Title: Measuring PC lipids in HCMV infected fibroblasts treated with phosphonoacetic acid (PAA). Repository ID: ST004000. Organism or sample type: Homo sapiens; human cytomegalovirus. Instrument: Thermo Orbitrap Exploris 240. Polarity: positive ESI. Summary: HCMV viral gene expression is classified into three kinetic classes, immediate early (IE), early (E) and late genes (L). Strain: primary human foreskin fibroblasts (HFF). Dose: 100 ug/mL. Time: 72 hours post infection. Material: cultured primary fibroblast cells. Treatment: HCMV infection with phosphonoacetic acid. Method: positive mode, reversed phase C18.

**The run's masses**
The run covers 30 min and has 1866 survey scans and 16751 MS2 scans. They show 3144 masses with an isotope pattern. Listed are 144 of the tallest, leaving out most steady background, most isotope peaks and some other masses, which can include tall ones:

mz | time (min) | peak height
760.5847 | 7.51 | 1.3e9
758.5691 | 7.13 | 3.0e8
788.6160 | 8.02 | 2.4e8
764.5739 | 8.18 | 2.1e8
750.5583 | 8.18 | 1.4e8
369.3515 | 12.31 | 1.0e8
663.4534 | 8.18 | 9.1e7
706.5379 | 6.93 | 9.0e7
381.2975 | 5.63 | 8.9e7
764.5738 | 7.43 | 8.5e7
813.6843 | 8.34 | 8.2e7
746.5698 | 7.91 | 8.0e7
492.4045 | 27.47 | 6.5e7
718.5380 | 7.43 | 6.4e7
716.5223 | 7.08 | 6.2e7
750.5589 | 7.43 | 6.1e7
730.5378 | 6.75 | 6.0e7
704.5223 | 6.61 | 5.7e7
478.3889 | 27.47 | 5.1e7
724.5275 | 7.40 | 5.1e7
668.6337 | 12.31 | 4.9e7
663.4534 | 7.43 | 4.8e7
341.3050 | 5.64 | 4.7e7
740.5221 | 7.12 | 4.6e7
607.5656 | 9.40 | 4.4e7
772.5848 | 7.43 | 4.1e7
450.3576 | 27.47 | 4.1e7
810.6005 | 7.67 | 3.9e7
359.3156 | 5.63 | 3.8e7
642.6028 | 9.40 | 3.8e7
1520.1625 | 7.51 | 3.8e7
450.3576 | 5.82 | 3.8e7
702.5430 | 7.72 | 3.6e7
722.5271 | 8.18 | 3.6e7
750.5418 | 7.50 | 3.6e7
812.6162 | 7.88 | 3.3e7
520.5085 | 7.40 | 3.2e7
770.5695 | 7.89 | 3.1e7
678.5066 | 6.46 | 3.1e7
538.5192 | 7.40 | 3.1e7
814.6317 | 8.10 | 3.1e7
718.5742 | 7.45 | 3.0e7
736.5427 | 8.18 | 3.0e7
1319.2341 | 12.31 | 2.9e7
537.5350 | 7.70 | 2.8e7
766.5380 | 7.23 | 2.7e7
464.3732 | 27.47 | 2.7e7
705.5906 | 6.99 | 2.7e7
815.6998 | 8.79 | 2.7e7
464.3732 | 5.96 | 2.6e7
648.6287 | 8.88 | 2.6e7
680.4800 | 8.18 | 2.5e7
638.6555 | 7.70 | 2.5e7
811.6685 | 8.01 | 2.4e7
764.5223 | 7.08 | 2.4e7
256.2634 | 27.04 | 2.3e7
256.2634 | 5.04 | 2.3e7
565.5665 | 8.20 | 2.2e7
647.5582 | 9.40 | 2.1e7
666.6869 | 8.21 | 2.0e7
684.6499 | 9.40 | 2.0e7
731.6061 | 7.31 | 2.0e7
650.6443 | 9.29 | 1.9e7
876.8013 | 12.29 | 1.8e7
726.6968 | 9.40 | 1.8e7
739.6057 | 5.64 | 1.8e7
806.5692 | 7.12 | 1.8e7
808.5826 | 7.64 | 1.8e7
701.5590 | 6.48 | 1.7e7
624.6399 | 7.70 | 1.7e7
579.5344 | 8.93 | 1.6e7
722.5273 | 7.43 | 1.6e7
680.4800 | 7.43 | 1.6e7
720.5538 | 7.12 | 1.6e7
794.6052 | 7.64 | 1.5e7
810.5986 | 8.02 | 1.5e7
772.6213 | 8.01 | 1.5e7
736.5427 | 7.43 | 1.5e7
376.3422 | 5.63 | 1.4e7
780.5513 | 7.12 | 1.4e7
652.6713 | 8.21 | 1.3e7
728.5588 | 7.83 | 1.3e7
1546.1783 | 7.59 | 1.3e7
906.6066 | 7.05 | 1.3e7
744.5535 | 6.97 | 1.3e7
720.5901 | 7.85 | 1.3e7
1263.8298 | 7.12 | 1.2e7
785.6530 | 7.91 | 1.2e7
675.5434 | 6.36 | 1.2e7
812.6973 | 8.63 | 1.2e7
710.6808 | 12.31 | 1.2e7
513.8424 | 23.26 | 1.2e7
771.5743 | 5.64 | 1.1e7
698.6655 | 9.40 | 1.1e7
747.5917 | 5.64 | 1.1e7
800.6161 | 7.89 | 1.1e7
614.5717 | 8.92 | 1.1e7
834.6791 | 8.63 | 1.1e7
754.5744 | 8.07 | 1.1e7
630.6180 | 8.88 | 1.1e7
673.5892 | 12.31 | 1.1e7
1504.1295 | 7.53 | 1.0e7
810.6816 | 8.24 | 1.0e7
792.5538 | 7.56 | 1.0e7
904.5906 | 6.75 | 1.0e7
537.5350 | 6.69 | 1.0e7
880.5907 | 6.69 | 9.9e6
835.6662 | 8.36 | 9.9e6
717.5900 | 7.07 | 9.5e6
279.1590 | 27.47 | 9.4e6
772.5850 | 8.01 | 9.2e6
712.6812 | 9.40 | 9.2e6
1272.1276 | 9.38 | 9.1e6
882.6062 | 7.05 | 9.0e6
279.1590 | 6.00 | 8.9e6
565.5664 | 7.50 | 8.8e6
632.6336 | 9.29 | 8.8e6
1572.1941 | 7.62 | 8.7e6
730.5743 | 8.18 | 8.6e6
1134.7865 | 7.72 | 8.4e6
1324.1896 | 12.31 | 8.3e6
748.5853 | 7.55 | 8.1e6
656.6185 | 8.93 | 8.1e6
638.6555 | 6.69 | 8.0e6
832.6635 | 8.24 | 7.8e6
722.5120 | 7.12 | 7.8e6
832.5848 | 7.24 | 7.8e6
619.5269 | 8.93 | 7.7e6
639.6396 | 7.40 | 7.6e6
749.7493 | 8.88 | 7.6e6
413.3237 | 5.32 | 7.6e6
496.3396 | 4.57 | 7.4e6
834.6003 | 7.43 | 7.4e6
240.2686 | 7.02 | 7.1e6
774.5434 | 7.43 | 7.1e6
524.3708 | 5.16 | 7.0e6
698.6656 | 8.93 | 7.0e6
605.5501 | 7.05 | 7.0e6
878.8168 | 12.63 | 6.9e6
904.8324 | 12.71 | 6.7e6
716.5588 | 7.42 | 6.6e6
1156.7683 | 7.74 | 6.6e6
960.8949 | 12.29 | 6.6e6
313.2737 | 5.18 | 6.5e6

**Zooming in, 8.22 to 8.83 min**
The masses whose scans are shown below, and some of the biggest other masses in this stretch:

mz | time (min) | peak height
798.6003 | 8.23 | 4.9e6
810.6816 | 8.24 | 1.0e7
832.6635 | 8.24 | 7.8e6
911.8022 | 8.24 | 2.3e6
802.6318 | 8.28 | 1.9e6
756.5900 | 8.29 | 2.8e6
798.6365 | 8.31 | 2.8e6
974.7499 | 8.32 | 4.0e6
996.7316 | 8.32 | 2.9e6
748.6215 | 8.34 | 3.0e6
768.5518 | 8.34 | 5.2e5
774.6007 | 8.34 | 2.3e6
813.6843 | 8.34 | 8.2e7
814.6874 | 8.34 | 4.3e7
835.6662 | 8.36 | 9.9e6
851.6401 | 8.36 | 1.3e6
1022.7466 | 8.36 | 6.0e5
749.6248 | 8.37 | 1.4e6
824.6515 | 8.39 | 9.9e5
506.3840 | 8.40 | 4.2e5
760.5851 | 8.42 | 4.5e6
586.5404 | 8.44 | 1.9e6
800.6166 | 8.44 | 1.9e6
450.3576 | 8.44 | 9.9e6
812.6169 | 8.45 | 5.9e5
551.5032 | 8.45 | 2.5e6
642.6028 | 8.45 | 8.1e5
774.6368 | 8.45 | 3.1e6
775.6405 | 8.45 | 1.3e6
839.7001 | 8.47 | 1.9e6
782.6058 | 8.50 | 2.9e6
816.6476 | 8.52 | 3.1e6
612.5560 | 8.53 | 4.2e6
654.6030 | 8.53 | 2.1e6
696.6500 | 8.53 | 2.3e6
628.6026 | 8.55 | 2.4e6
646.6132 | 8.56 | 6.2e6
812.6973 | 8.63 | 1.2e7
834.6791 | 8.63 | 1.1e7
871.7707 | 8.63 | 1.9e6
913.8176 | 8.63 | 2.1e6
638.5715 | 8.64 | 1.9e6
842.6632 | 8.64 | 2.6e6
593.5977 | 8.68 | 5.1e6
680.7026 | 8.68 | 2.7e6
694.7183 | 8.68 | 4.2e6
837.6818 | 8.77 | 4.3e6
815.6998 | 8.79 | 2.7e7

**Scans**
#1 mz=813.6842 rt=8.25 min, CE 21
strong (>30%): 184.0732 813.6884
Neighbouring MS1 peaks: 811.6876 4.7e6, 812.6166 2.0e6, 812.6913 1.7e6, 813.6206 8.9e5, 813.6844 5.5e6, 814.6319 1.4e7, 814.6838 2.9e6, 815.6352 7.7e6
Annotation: Likely formula C47H93N2O6P ([M+H]+, ion C47H94N2O6P+).
Peaks:
184.0732 C5H15NO4P+
813.6884 C47H94N2O6P+ (precursor)

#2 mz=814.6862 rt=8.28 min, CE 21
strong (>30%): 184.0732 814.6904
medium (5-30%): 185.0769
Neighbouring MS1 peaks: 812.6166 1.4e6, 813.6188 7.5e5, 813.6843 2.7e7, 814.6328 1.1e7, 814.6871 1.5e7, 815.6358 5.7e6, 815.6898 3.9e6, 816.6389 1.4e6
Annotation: [M+H]+ of SM 42:2;O2, C47H93N2O6P. What was isolated is the M+1 isotope of that ion.

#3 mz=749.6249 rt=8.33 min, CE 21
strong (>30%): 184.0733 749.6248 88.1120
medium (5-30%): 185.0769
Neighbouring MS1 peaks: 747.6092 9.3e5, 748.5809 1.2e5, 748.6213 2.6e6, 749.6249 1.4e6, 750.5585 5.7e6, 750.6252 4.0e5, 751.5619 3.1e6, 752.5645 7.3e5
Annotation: [M+H]+ of PC O-34:0, C42H86NO7P. What was isolated is the M+1 isotope of that ion.

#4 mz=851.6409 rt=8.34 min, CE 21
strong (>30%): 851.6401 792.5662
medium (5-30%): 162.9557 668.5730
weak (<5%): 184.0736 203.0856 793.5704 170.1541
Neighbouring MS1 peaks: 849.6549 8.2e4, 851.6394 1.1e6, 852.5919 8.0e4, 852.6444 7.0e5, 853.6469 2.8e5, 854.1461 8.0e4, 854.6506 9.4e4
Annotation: Comes out with scan 1, and together they fit one molecule, C47H93N2O6P, as [M+H]+ there and [M+K]+ here. Probably SM 42:2;O2, C47H93N2O6P, as [M+K]+. This ion alone may not settle the call.
Peaks:
162.9557 C2H5KO4P+
170.1541 C10H20NO+
203.0856 C16H11+
792.5662 C44H84KNO6P+ (C3H9N lost)
851.6401 C47H93KN2O6P+ (precursor)

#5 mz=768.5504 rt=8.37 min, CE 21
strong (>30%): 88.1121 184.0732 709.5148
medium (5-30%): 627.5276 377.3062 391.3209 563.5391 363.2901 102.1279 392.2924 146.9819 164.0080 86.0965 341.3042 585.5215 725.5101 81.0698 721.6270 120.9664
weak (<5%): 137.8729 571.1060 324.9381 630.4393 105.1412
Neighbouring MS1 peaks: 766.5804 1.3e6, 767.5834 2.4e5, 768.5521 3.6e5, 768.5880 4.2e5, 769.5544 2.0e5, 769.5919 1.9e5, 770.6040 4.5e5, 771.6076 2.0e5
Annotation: Best ion formula, uncertain: C41H80NNaO8P+. The call may need more than this one scan. The spectrum may be mixed.
Peaks:
81.0698 C6H9+
86.0965 C5H12N+
88.1121 C5H14N+
102.1279 C6H16N+
146.9819 C2H5NaO4P+
164.0080 C2H8NNaO4P+
341.3042 C21H41O3+
363.2901 C23H39O3+
391.3209 C25H43O3+
563.5391 C37H71O3+
585.5215 C37H70NaO3+
725.5101 C39H75NaO8P+ (C2H5N lost)

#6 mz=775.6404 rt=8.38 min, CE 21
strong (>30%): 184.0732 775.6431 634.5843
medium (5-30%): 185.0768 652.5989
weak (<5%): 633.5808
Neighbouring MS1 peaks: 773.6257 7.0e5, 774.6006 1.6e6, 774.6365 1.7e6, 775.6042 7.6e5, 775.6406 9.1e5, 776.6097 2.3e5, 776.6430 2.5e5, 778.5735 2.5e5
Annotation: Probably PC O-36:1, C44H88NO7P, as [M+H]+. What was isolated is the M+1 isotope of that ion.

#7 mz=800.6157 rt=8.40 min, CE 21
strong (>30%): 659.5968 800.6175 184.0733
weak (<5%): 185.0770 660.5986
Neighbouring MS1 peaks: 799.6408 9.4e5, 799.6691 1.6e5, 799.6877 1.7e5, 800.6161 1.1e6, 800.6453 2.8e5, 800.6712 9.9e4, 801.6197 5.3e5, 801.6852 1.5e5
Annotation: Composition C45H87NO8P+; not identified further. Class: Glycerophospholipids.
Peaks:
184.0733 C5H15NO4P+
659.5968 C43H79O4+
800.6175 C45H87NO8P+ (precursor)

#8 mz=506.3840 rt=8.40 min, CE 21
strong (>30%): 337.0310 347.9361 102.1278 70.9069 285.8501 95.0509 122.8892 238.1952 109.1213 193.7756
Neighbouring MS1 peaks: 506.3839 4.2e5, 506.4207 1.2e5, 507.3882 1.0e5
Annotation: Best ion formula, uncertain: C30H52NO5+. This scan alone may not settle the call. Some main peaks are unassigned, so the spectrum may be mixed.

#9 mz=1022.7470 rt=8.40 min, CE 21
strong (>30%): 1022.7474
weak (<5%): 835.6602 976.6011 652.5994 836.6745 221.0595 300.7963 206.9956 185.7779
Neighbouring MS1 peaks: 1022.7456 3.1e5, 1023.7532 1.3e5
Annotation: Composition C56H105NNaO13+; not identified further. This ion alone may not settle the call.

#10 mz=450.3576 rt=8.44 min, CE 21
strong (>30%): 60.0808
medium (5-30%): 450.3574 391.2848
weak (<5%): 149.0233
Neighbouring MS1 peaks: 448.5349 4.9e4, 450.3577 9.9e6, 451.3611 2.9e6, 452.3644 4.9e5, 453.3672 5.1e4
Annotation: Composition C27H48NO4+; not identified further.
Peaks:
60.0808 C3H10N+
149.0233 C8H5O3+
391.2848 C24H39O4+ (C3H9N lost)
450.3574 C27H48NO4+ (precursor)

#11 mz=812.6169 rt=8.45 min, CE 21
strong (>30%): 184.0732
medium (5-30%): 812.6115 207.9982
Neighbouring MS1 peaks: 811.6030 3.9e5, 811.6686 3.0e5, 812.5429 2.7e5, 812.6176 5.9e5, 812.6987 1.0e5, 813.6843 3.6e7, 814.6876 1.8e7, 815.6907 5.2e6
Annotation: phosphatidylcholine; PC 38:3; C46H86NO8P; [M+H]+.
Peaks:
184.0732 C5H15NO4P+
812.6115 C46H87NO8P+ (precursor)

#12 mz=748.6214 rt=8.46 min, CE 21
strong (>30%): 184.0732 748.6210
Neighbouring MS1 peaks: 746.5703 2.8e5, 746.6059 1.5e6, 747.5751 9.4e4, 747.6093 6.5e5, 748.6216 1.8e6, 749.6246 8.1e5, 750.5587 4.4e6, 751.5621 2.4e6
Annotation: [M+H]+ of PC O-34:0, C42H86NO7P.
Peaks:
184.0732 C5H15NO4P+
748.6210 C42H87NO7P+ (precursor)

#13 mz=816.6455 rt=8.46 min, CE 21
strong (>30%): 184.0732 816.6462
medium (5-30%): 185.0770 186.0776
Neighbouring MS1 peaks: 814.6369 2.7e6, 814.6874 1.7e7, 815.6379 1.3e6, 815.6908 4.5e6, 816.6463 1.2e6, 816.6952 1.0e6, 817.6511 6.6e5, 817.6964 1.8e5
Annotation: Lipid: PC 38:1 (C46H90NO8P, [M+H]+).
Peaks:
184.0732 C5H15NO4P+
816.6462 C46H91NO8P+ (precursor)

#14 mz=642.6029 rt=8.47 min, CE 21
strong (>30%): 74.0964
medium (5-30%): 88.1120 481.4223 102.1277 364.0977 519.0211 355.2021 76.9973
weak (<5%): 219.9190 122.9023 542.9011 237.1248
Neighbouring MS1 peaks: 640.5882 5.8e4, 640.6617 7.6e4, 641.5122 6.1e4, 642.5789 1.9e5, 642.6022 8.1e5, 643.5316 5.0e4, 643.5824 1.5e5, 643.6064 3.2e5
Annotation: Candidate ion formulas, none certain: C39H80NO5+, score 0.65.

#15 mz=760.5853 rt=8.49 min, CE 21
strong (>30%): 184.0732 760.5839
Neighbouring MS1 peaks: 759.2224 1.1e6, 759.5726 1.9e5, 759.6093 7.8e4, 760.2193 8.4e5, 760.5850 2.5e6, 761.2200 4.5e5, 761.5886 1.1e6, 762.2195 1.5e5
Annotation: Fragments are those of a phosphatidylcholine. Mass fits PC 34:1, C42H82NO8P, as [M+H]+. Only the total of carbons and double bonds is known.
Peaks:
184.0732 C5H15NO4P+
760.5839 C42H83NO8P+ (precursor)

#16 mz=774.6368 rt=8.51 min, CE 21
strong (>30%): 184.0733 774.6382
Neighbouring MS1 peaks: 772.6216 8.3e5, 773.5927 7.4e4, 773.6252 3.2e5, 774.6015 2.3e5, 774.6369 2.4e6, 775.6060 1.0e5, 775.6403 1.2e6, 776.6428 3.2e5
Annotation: Likely formula C44H88NO7P ([M+H]+, ion C44H89NO7P+).
Peaks:
184.0733 C5H15NO4P+
774.6382 C44H89NO7P+ (precursor)

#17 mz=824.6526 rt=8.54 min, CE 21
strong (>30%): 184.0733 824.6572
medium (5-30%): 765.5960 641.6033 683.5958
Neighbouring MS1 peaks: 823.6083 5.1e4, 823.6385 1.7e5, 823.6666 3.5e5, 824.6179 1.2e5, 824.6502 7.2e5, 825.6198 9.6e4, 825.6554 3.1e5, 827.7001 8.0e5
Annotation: Level 3: PC O-40:4 | C48H90NO7P | [M+H]+.
Peaks:
184.0733 C5H15NO4P+
641.6033 C47H77+
683.5958 C45H79O4+
824.6572 C48H91NO7P+ (precursor)

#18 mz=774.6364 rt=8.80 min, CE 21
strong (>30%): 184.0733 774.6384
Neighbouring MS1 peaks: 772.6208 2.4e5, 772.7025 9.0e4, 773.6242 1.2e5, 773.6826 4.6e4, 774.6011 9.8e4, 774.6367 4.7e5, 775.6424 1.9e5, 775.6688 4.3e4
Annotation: ether phosphatidylcholine; PC O-36:1; C44H88NO7P; [M+H]+.
Peaks:
184.0733 C5H15NO4P+
774.6384 C44H89NO7P+ (precursor)

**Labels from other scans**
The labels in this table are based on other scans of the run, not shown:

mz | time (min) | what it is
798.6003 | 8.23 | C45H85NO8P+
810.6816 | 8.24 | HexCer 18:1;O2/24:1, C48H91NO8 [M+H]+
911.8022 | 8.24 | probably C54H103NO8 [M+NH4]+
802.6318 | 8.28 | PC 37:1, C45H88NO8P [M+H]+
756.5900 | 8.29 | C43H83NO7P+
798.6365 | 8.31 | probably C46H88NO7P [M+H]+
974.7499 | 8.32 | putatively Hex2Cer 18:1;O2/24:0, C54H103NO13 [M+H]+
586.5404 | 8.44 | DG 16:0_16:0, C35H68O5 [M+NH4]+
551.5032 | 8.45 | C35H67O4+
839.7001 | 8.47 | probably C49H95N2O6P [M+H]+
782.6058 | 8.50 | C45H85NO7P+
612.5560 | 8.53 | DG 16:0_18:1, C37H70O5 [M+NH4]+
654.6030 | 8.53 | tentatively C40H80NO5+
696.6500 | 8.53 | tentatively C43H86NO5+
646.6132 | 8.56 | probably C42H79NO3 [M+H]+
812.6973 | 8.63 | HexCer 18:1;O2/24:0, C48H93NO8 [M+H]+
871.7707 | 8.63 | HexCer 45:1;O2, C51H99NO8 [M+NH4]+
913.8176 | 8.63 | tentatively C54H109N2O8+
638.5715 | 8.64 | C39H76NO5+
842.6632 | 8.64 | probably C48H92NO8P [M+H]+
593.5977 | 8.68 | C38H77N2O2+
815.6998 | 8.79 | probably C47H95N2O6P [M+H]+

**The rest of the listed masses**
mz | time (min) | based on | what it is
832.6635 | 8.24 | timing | probably [M+Na]+ of the molecule that gives 810.6816 (HexCer 18:1;O2/24:1)
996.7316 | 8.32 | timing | probably [M+Na]+ of the molecule that gives 974.7499 (putatively Hex2Cer 18:1;O2/24:0)
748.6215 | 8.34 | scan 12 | PC O-34:0, C42H86NO7P [M+H]+
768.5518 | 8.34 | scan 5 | tentatively C41H80NNaO8P+ (the spectrum may be mixed)
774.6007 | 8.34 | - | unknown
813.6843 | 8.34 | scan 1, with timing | probably [M+H]+ of the molecule that gives 851.6401 (likely SM 42:2;O2)
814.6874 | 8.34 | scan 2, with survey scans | probably an isotope peak of 813.6843
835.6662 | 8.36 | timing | probably [M+Na]+ of the molecule that gives 851.6401 (likely SM 42:2;O2)
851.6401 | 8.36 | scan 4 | likely SM 42:2;O2, C47H93N2O6P [M+K]+
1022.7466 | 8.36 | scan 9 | probably C56H105NNaO13+
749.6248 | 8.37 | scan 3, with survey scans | probably an isotope peak of 748.6215
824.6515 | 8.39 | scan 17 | PC O-40:4, C48H90NO7P [M+H]+
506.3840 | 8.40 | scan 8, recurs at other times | tentatively C30H52NO5+ (the spectrum may be mixed) (perhaps background, or a peak's tail)
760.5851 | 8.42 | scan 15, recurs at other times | PC 34:1, C42H82NO8P [M+H]+ (perhaps background, or a peak's tail)
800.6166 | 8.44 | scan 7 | C45H87NO8P+
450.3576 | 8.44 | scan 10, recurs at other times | C27H48NO4+ (perhaps background, or a peak's tail)
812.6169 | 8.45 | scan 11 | PC 38:3, C46H86NO8P [M+H]+
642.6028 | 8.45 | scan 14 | unknown
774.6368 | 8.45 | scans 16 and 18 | PC O-36:1, C44H88NO7P [M+H]+
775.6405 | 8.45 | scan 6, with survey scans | probably an isotope peak of 774.6368
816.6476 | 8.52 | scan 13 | PC 38:1, C46H90NO8P [M+H]+
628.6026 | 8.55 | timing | probably [M+H-H2O]+ of the molecule that gives 646.6132 (C42H79NO3)
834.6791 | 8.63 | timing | probably [M+Na]+ of the molecule that gives 812.6973 (HexCer 18:1;O2/24:0)
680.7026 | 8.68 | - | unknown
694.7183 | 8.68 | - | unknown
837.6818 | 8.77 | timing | probably [M+Na]+ of the molecule that gives 815.6998 (C47H95N2O6P)

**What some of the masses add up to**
- At 8.24 min, 2 masses probably come from one molecule, HexCer 18:1;O2/24:1 (C48H91NO8): 810.6816 [M+H]+ and 832.6635 [M+Na]+.
- At 8.32 min, 2 masses probably come from one molecule, putatively Hex2Cer 18:1;O2/24:0 (C54H103NO13): 974.7499 [M+H]+ and 996.7316 [M+Na]+.
- At 8.36 min, 3 masses probably come from one molecule, likely SM 42:2;O2 (C47H93N2O6P): 851.6401 [M+K]+, 813.6843 [M+H]+ and 835.6662 [M+Na]+.
- At 8.56 min, 2 masses probably come from one molecule, C42H79NO3: 646.6132 [M+H]+ and 628.6026 [M+H-H2O]+.
- At 8.63 min, 2 masses probably come from one molecule, HexCer 18:1;O2/24:0 (C48H93NO8): 812.6973 [M+H]+ and 834.6791 [M+Na]+.
- At 8.79 min, 2 masses probably come from one molecule, C47H95N2O6P: 815.6998 [M+H]+ and 837.6818 [M+Na]+.